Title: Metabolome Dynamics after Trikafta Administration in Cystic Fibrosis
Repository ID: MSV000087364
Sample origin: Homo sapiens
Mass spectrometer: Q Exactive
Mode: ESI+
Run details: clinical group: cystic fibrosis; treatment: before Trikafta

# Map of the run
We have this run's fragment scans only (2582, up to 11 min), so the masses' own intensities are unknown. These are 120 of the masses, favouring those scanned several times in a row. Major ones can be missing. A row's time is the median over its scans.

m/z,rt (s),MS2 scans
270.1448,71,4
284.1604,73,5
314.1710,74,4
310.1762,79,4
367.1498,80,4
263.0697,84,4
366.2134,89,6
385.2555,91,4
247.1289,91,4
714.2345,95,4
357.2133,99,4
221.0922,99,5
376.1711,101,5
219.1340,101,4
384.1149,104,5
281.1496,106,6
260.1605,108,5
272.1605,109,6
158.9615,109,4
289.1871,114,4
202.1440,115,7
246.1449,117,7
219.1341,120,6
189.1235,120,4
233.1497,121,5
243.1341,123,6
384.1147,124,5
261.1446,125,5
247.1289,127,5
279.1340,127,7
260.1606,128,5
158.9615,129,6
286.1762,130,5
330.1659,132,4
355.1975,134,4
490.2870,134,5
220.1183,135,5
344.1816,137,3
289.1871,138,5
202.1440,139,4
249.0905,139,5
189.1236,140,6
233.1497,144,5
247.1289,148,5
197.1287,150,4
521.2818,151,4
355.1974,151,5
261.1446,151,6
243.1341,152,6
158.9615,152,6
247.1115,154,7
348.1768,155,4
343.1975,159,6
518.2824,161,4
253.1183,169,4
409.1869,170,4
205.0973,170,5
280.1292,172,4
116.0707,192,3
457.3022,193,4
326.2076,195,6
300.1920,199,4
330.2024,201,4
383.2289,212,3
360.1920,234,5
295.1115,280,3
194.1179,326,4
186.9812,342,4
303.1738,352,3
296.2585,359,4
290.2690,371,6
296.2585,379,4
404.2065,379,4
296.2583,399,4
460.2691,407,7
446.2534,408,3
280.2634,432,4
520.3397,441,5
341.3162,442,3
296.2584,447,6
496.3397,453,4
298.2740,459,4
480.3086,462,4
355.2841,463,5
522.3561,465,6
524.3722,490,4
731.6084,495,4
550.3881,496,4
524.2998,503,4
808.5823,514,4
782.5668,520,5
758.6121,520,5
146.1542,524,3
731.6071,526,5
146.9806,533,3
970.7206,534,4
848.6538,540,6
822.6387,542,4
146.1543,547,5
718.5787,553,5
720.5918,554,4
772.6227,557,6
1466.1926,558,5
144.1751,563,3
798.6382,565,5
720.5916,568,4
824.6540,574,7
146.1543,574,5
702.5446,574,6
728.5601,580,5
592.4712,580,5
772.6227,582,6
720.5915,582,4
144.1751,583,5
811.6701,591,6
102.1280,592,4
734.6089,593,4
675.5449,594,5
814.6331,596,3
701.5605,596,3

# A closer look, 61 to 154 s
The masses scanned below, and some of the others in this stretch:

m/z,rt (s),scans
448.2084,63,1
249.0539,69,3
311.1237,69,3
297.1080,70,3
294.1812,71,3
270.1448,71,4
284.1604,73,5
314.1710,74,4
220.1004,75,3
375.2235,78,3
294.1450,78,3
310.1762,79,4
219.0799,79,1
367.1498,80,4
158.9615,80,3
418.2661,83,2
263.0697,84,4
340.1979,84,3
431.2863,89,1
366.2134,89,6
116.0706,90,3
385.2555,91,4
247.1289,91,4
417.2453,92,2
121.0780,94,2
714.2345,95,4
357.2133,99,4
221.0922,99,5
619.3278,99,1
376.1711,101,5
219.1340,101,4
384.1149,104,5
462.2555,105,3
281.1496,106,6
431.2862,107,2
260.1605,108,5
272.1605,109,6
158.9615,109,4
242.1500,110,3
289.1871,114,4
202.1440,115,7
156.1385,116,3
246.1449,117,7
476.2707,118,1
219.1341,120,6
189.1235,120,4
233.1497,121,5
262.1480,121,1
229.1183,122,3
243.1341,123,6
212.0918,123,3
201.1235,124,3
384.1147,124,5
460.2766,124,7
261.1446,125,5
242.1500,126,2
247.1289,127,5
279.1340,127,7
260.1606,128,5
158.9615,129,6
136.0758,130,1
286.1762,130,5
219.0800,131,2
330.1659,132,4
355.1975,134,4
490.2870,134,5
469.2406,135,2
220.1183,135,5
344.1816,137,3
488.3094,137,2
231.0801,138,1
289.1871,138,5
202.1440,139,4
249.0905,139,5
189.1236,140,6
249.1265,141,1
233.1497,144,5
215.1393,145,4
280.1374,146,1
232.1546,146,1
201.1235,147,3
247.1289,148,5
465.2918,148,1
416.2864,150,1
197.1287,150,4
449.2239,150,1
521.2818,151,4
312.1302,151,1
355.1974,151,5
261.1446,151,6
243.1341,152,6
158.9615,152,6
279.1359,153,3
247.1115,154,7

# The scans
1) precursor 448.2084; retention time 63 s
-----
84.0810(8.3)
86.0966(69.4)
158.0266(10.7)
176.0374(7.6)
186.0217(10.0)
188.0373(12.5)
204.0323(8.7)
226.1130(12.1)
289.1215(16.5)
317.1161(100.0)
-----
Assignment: By mass alone: 86.0966 C5H12N+, 84.0810 C5H10N+. Commonly read as 86.0966 (leucine or isoleucine immonium), though other structures fit. Formula: undetermined. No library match.

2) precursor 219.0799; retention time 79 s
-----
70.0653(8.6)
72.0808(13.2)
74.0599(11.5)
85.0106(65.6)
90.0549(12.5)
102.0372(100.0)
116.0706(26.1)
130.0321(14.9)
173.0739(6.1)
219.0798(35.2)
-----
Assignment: Tentatively CC1NC(C(=O)NC(C)C(=O)O)CS1 or a related isomer (C8H14N2O3S, [M+H]+). Likely class: Carboxylic acids and derivatives.

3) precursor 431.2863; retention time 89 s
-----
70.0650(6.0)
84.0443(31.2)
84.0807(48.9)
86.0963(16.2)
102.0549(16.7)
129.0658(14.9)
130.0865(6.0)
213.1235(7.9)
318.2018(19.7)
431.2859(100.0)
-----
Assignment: By mass alone: 129.0658 C5H9N2O2+, 102.0549 C4H8NO2+, 86.0963 C5H12N+, 84.0807 C5H10N+, 84.0443 C4H6NO+. Commonly read as 86.0963 (leucine or isoleucine immonium), 84.0807 (lysine or pipecolate immonium), 84.0443 (glutamate or glutamine fragment), though other structures fit. Tentative formulas, best first: C20H39N4O6+ 0.26. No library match.

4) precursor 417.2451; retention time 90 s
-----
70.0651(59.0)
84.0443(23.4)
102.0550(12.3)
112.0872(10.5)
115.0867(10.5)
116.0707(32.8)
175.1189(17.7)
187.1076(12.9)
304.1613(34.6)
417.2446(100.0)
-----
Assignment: Peaks explained: 304.1613 C11H22N5O5+, 187.1076 C8H15N2O3+, 175.1189 C6H15N4O2+, 116.0707 C5H10NO2+, 84.0443 C4H6NO+, 70.0651 C4H8N+. Tentatively Glu-Arg-Leu, CC(C)CC(NC(=O)C(CCCN=C(N)N)NC(=O)C(N)CCC(=O)O)C(=O)O or a related isomer (C17H32N6O6, [M+H]+). Likely class: Polypeptides.

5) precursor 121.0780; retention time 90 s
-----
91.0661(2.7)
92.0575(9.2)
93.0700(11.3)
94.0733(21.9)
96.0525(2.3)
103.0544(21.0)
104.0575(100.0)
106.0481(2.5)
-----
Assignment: By mass alone: 93.0700 C7H9+. Formula: undetermined. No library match.

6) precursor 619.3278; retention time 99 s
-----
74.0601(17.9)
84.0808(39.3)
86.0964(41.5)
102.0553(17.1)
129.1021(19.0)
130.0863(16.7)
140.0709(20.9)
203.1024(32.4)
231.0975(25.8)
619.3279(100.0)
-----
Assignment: Assigned product ions: 203.1024 C8H15N2O4+, 86.0964 C5H12N+, 84.0808 C5H10N+. Ion formula probably C26H47N6O11+.

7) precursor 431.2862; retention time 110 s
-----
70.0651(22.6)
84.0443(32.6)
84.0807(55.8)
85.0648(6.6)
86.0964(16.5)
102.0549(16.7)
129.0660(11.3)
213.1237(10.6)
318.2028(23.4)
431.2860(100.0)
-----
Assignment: By mass alone: 102.0549 C4H8NO2+, 86.0964 C5H12N+, 84.0807 C5H10N+, 84.0443 C4H6NO+, 70.0651 C4H8N+. Commonly read as 86.0964 (leucine or isoleucine immonium), 84.0807 (lysine or pipecolate immonium), 84.0443 (glutamate or glutamine fragment), though other structures fit. Tentative formulas, best first: C20H39N4O6+ 0.24. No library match.

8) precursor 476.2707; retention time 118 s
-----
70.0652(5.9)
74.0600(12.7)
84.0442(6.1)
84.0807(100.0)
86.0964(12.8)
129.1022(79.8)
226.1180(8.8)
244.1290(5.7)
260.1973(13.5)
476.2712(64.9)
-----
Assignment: Fragment formulas: 260.1973 C12H26N3O3+, 129.1022 C6H13N2O+, 86.0964 C5H12N+, 84.0807 C5H10N+. C20H38N5O8+; most likely C20H37N5O8 as [M+H]+. No structure assigned. Likely class: Polypeptides.
Structure candidates for C20H37N5O8 [M+H]+, most likely first: CC(C)CC(NC(=O)C(CCCCN)NC(=O)C(CC(=O)O)NC(=O)C(N)C(C)O)C(=O)O (in silico), p=0.09 | CCC(C)C(NC(=O)C(CCCCN)NC(=O)C(CC(=O)O)NC(=O)C(N)C(C)O)C(=O)O (in silico), p=0.04 | not listed, p=0.87

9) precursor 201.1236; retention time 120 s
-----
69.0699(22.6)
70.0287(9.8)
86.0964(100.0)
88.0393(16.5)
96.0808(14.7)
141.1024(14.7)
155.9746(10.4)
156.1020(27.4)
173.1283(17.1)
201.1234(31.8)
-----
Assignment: Fragments: 173.1283 C8H17N2O2+, 156.1020 C8H14NO2+, 86.0964 C5H12N+, 69.0699 C5H9+. Ion formula C9H17N2O3+; adduct and structure open.

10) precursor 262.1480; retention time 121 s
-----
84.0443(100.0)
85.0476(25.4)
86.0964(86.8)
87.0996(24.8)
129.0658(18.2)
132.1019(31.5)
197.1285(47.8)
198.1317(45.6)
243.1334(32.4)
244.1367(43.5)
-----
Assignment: Losses from the precursor: H2O to 244.1367, CH2O2 + H2O to 198.1317. C11H21N2O5+; most likely C11H20N2O5 as [M+H]+. No structure assigned. Likely class: Carboxylic acids and derivatives. The selected precursor is its M+1 isotope peak.

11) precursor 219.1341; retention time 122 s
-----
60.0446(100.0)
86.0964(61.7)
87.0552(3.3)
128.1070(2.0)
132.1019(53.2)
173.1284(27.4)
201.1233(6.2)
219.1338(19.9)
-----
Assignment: Fragments: 173.1284 C8H17N2O2+, 132.1019 C6H14NO2+, 86.0964 C5H12N+, 60.0446 C2H6NO+. Level 2: Serylleucine | C9H18N2O4 | [M+H]+ | CC(C)CC(NC(=O)C(N)CO)C(=O)O No standard was run, so an isomer is possible. Class: Organic acids and derivatives / Carboxylic acids and derivatives.

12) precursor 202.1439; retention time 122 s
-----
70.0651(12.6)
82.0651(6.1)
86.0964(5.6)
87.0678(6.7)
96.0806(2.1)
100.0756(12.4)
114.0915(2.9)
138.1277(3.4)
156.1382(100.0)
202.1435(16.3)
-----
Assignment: Fragment formulas: 156.1382 C9H18NO+, 100.0756 C5H10NO+, 82.0651 C5H8N+, 70.0651 C4H8N+. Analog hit: 1-Methylpiperidine-2-carboxylic acid | CN1CCCCC1C(=O)O | [M+H]+ | delta +58.0419 | +C3H6O. Ion C10H20NO3+, neutral C10H19NO3. The formula is firmer than the structure.

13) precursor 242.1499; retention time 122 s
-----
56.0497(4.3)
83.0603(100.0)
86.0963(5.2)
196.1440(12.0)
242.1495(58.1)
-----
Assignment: Fragment formulas: 196.1440 C10H18N3O+, 86.0963 C5H12N+, 83.0603 C4H7N2+, 56.0497 C3H6N+. Ion formula C11H20N3O3+; adduct and structure open. Likely class: Carboxylic acids and derivatives.

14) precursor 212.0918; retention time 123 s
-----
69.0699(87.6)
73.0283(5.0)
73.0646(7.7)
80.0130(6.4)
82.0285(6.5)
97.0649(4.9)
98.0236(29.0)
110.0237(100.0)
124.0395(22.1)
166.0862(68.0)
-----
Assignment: Fragment formulas: 166.0862 C9H12NO2+, 110.0237 C5H4NO2+, 98.0236 C4H4NO2+, 69.0699 C5H9+. Ion formula C10H14NO4+; adduct and structure open. Likely class: Carboxylic acids and derivatives.

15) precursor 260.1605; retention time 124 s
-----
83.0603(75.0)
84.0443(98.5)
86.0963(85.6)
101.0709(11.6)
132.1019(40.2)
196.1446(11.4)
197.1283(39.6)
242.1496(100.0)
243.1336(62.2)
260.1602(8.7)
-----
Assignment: Fragments: 242.1496 C11H20N3O3+, 84.0443 C4H6NO+. C11H22N3O4+; most likely C11H21N3O4 as [M+H]+. No structure assigned. Likely class: Carboxylic acids and derivatives.
Structure candidates for C11H21N3O4 [M+H]+, most likely first: Gln-Ile, CCC(C)C(NC(=O)C(N)CCC(N)=O)C(=O)O, p=0.10 | Gln-Leu, CC(C)CC(NC(=O)C(N)CCC(N)=O)C(=O)O, p=0.06 | not listed, p=0.84

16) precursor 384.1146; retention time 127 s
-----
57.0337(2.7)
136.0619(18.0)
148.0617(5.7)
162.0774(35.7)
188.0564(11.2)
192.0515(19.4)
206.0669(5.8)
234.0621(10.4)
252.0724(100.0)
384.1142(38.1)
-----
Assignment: Fragment formulas: 192.0515 C7H6N5O2+, 162.0774 C7H8N5+, 136.0619 C5H6N5+. C14H17N5O8, seen as [M+H]+. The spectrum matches S-N6-succinyladenosine, O=C(O)CC(Nc1ncnc2c1ncn2C1OC(CO)C(O)C1O)C(=O)O (MSI level 2). A positional isomer or stereoisomer could give the same spectrum. (Purine nucleosides)

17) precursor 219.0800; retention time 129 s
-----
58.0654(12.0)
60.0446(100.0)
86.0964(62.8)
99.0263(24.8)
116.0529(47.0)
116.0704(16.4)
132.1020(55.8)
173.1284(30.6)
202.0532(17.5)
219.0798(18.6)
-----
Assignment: Fragment formulas: 132.1020 C6H14NO2+, 116.0529 C5H10NS+, 86.0964 C5H12N+, 60.0446 C2H6NO+. C8H15N2O3S+; most likely C8H14N2O3S as [M+H]+. No structure assigned. Likely class: Carboxylic acids and derivatives.

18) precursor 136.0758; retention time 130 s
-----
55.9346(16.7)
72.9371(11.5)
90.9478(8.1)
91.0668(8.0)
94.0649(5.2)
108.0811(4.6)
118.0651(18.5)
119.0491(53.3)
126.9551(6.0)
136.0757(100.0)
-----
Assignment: Peaks explained: 119.0491 C8H7O+, 118.0651 C8H8N+, 108.0811 C7H10N+, 94.0649 C6H8N+. Ion formula C8H10NO+; adduct and structure open.

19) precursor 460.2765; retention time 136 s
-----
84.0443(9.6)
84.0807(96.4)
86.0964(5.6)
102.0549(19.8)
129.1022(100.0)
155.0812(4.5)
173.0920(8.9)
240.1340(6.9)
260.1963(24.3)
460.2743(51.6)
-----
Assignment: Assigned ions: 260.1963 C12H26N3O3+, 129.1022 C6H13N2O+, 84.0807 C5H10N+. C20H38N5O7+; most likely C20H37N5O7 as [M+H]+. No structure assigned. Likely class: Polypeptides.
Structure candidates for C20H37N5O7 [M+H]+, most likely first: CC(C)CC(NC(=O)C(CCCCN)NC(=O)C(CCC(=O)O)NC(=O)C(C)N)C(=O)O (in silico), p=0.13 | CCC(C)C(NC(=O)C(CCCCN)NC(=O)C(CCC(=O)O)NC(=O)C(C)N)C(=O)O (in silico), p=0.03 | not listed, p=0.84

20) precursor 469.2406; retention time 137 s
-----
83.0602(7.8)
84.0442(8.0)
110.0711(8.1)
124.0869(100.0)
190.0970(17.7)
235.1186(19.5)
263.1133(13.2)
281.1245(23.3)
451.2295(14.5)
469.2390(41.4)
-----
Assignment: C20H33N6O7+; most likely C20H32N6O7 as [M+H]+. No structure assigned. Likely class: Polypeptides.

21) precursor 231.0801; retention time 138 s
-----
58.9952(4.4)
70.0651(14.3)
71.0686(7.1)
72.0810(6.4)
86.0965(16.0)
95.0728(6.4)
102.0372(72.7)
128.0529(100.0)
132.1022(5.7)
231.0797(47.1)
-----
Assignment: Ion formula C9H15N2O3S+; adduct and structure open. Another ion of the same compound would help confirm this.

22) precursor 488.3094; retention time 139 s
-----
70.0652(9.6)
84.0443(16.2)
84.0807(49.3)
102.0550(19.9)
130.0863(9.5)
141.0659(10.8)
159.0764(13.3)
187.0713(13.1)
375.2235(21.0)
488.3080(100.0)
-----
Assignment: By mass alone: 159.0764 C6H11N2O3+, 141.0659 C6H9N2O2+, 102.0550 C4H8NO2+, 84.0807 C5H10N+, 84.0443 C4H6NO+. Commonly read as 84.0807 (lysine or pipecolate immonium), 84.0443 (glutamate or glutamine fragment), though other structures fit. Formula: undetermined. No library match.

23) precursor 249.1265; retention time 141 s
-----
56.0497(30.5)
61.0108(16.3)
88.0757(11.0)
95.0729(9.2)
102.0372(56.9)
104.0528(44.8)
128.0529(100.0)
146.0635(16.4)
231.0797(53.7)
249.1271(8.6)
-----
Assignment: Tentatively met-val, CSCCC(N)C(=O)NC(C(=O)O)C(C)C or a related isomer (C10H20N2O3S, [M+H]+). Likely class: Carboxylic acids and derivatives. A better scan would help confirm this.

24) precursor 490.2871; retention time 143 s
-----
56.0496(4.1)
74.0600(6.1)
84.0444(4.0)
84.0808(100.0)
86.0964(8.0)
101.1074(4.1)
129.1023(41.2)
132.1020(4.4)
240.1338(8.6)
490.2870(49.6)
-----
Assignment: Fragment formulas: 129.1023 C6H13N2O+, 84.0808 C5H10N+. Ion formula C21H40N5O8+; adduct and structure open.

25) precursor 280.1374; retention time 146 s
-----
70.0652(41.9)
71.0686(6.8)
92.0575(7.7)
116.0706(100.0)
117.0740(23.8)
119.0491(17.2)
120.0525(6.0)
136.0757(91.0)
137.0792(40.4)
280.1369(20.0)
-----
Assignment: Ion formula probably C14H19N2O4+. The selected precursor is its M+1 isotope peak.

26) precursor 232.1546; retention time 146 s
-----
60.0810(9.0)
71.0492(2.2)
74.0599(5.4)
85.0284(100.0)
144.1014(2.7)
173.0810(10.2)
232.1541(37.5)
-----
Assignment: Fragment formulas: 173.0810 C8H13O4+, 144.1014 C7H14NO2+, 85.0284 C4H5O2+, 60.0810 C3H10N+. C11H22NO4, seen as [M]+: CAR 4:0. Compound class: acylcarnitine.

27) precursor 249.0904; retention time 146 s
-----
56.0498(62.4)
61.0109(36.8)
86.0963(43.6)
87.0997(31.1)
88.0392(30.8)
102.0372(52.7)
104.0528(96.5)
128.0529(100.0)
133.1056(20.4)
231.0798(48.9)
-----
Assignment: Peaks explained: 128.0529 C6H10NS+, 104.0528 C4H10NS+. C9H17N2O4S+; most likely C9H16N2O4S as [M+H]+. No structure assigned. Likely class: Carboxylic acids and derivatives.

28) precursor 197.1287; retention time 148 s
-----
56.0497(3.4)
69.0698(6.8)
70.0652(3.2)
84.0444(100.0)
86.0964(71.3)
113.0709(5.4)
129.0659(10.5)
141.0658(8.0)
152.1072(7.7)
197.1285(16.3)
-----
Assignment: Fragment formulas: 141.0658 C6H9N2O2+, 129.0659 C5H9N2O2+, 86.0964 C5H12N+, 84.0444 C4H6NO+. Ion formula C10H17N2O2+; adduct and structure open. Likely class: Carboxylic acids and derivatives.
Structure candidates, most likely first: N-(2-hydroxy-3-methylbutyl)-5-oxopyrrolidine-2-carboxamide, CC(C)C(O)CNC(=O)C1CCC(=O)N1 as [M+H-H2O]+, p=0.06 | Fasoracetam, O=C1CCC(C(=O)N2CCCCC2)N1 as [M+H]+, p=0.06 | N-(3-hydroxypentyl)-5-oxopyrrolidine-2-carboxamide, CCC(O)CCNC(=O)C1CCC(=O)N1 as [M+H-H2O]+, p=0.03 | not listed, p=0.85

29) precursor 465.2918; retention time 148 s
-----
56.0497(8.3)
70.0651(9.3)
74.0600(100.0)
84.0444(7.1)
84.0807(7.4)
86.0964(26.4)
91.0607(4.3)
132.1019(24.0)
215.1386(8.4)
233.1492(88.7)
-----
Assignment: Fragment formulas: 233.1492 C10H21N2O4+, 215.1386 C10H19N2O3+, 132.1019 C6H14NO2+, 86.0964 C5H12N+, 74.0600 C3H8NO+, 70.0651 C4H8N+. Ion formula C20H41N4O8+; adduct and structure open. Likely class: Carboxylic acids and derivatives.

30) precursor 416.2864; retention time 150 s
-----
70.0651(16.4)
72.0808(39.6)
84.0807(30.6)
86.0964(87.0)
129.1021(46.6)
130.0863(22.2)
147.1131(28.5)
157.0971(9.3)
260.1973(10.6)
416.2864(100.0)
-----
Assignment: Assigned ions: 129.1021 C6H13N2O+, 86.0964 C5H12N+, 72.0808 C4H10N+. C19H38N5O5+; most likely C19H37N5O5 as [M+H]+. No structure assigned. Likely class: Polypeptides.

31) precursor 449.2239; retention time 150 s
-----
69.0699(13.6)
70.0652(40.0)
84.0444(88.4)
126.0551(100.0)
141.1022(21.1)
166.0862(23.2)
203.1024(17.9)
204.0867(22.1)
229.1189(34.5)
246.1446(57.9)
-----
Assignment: C18H33N4O9+; most likely C18H32N4O9 as [M+H]+. No structure assigned.
Structure candidates for C18H32N4O9 [M+H]+, most likely first: CCC(C)C(NC(=O)C(N)CC(=O)NC1OC(CO)C(O)C(O)C1NC(C)=O)C(=O)O (in silico), p=0.09 | CC(=O)NC1C(NC(=O)CC(N)C(=O)NC(CC(C)C)C(=O)O)OC(CO)C(O)C1O (in silico), p=0.03 | not listed, p=0.88

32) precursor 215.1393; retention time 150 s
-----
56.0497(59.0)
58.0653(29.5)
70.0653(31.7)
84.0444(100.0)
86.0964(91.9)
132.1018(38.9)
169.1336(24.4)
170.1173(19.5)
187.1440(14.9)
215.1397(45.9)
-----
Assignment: Fragment formulas: 86.0964 C5H12N+, 84.0444 C4H6NO+. Ion formula C10H19N2O3+; adduct and structure open. Possibly formed in the source.

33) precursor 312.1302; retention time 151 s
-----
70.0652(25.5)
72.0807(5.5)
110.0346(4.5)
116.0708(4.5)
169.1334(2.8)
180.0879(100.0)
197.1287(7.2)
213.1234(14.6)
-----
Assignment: Losses from the precursor: C5H8O4 to 180.0879. Peaks explained: 213.1234 C10H17N2O3+, 197.1287 C10H17N2O2+, 180.0879 C7H10N5O+, 70.0652 C4H8N+. Likely N2,N2-Dimethylguanosine, CN(C)c1nc2c(ncn2C2OC(CO)C(O)C2O)c(=O)[nH]1 or a close isomer (C12H17N5O5, [M+H]+). Likely class: Purine nucleosides.
Structure candidates for C12H17N5O5 [M+H]+, most likely first: N2,N2-Dimethylguanosine, CN(C)c1nc2c(ncn2C2OC(CO)C(O)C2O)c(=O)[nH]1, p=0.38 | not listed, p=0.62

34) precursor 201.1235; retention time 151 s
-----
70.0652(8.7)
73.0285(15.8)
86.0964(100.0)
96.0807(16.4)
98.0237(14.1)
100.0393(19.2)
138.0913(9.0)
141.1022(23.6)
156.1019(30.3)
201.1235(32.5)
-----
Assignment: Fragment formulas: 156.1019 C8H14NO2+, 141.1022 C7H13N2O+, 86.0964 C5H12N+. Ion formula probably C9H17N2O3+.

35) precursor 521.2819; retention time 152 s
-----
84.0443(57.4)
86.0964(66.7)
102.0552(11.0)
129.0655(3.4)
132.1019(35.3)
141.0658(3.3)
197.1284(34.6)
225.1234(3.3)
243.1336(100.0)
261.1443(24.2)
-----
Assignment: Peaks explained: 243.1336 C11H19N2O4+, 132.1019 C6H14NO2+, 86.0964 C5H12N+, 84.0443 C4H6NO+. Ion formula C22H41N4O10+; adduct and structure open. Likely class: Carboxylic acids and derivatives.

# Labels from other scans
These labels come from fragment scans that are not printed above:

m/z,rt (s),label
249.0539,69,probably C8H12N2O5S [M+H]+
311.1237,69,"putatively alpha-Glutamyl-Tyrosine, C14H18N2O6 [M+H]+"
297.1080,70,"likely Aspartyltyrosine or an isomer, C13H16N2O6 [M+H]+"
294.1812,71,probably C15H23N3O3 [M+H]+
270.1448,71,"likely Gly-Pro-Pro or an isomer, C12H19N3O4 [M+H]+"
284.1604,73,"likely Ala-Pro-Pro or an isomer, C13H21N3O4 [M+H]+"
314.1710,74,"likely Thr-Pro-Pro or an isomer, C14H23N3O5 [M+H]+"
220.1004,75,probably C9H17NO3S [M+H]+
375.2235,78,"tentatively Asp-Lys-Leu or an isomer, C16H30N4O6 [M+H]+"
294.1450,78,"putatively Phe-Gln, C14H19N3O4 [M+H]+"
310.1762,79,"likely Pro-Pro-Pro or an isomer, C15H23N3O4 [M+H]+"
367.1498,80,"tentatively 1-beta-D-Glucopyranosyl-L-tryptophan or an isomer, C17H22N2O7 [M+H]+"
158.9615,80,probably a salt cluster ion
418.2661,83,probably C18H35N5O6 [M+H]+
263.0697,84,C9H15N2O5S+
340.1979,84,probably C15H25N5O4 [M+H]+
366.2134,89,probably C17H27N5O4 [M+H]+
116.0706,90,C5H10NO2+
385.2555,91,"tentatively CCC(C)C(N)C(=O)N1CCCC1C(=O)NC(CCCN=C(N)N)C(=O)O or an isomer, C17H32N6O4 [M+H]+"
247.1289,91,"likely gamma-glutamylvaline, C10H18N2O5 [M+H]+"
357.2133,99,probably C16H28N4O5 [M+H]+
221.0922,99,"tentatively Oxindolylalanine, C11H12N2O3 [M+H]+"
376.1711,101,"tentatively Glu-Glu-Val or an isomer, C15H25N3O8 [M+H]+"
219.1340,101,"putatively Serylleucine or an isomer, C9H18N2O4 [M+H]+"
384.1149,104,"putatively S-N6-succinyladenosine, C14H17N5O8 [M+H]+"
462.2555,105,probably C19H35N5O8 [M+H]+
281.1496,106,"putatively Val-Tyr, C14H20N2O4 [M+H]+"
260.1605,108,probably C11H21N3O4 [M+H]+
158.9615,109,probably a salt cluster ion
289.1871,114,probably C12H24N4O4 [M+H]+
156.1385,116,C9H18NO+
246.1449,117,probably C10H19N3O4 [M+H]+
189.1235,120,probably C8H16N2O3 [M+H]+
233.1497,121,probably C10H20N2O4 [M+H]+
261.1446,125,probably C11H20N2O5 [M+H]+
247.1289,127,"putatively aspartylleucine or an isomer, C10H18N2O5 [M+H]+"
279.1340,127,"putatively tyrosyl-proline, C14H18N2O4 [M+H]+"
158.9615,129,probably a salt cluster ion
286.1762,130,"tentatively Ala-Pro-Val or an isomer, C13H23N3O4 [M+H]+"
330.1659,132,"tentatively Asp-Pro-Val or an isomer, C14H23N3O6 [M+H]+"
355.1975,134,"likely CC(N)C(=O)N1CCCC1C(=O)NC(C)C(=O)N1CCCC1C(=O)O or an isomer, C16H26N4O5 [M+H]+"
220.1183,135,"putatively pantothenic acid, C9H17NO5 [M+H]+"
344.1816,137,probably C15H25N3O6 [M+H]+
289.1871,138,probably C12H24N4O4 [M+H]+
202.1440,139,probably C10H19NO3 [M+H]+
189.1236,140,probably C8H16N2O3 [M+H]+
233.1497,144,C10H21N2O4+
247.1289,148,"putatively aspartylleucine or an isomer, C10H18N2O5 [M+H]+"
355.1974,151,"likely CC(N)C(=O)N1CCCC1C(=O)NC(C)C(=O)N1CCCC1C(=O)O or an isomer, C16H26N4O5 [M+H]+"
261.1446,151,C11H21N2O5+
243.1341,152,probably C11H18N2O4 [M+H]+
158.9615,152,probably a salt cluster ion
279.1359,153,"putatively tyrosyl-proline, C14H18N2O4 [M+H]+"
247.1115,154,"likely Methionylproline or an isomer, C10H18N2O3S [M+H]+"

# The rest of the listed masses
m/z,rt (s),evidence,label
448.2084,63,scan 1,unknown
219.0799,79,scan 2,"tentatively CC1NC(C(=O)NC(C)C(=O)O)CS1 or an isomer, C8H14N2O3S [M+H]+"
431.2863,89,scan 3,unknown
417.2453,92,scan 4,"tentatively Glu-Arg-Leu or an isomer, C17H32N6O6 [M+H]+"
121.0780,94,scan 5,unknown
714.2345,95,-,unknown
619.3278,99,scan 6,tentatively C26H47N6O11+
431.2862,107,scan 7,unknown
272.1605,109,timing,probably [M+H-NH3]+ of the molecule that gives 289.1871 (C12H24N4O4)
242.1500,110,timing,probably [M+H-H2O]+ of the molecule that gives 260.1605 (C11H21N3O4)
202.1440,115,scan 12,probably C10H19NO3 [M+H]+
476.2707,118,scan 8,probably C20H37N5O8 [M+H]+
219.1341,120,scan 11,"putatively Serylleucine or an isomer, C9H18N2O4 [M+H]+"
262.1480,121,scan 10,perhaps an isotope peak of C11H21N2O5+
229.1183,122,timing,probably [M+H-H2O]+ of the molecule that gives 247.1289 (putatively aspartylleucine or an isomer)
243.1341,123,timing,probably [M+H-NH3]+ of the molecule that gives 260.1606 (C11H21N3O4)
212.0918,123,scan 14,C10H14NO4+
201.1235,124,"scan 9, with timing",probably [M+H-H2O]+ of the molecule that gives 219.1341 (putatively Serylleucine or an isomer)
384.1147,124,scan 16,"putatively S-N6-succinyladenosine, C14H17N5O8 [M+H]+"
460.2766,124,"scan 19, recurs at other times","probably C20H37N5O7 [M+H]+ (perhaps background, or a peak's tail)"
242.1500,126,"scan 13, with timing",probably [M+H-H2O]+ of the molecule that gives 260.1606 (C11H21N3O4)
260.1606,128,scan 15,probably C11H21N3O4 [M+H]+
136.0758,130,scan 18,C8H10NO+
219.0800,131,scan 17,probably C8H14N2O3S [M+H]+
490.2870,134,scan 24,C21H40N5O8+
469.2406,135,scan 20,probably C20H32N6O7 [M+H]+
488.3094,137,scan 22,unknown
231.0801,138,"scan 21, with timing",probably [M+H-H2O]+ of the molecule that gives 249.0905 (C9H16N2O4S)
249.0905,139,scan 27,probably C9H16N2O4S [M+H]+
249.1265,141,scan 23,"tentatively met-val or an isomer, C10H20N2O3S [M+H]+"
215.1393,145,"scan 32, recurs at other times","C10H19N2O3+ (perhaps background, or a peak's tail)"
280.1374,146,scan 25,perhaps an isotope peak of C14H19N2O4+
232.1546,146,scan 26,"putatively CAR 4:0, C11H22NO4 [M]+"
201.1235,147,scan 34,tentatively C9H17N2O3+
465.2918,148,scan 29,C20H41N4O8+
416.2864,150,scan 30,probably C19H37N5O5 [M+H]+
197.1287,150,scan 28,C10H17N2O2+
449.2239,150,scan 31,probably C18H32N4O9 [M+H]+
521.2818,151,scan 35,C22H41N4O10+
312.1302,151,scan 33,"likely N2,N2-Dimethylguanosine or an isomer, C12H17N5O5 [M+H]+"

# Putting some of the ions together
- At 108 s, 2 masses probably come from one molecule, C11H21N3O4: 260.1605 [M+H]+ and 242.1500 [M+H-H2O]+.
- At 114 s, 2 masses probably come from one molecule, C12H24N4O4: 289.1871 [M+H]+ and 272.1605 [M+H-NH3]+.
- At 120 s, 2 masses probably come from one molecule, putatively Serylleucine or an isomer (C9H18N2O4): 219.1341 [M+H]+ and 201.1235 [M+H-H2O]+.
- At 127 s, 2 masses probably come from one molecule, putatively aspartylleucine or an isomer (C10H18N2O5): 247.1289 [M+H]+ and 229.1183 [M+H-H2O]+.
- At 128 s, 3 masses probably come from one molecule, C11H21N3O4: 260.1606 [M+H]+, 242.1500 [M+H-H2O]+ and 243.1341 [M+H-NH3]+.
- At 139 s, 2 masses probably come from one molecule, C9H16N2O4S: 249.0905 [M+H]+ and 231.0801 [M+H-H2O]+.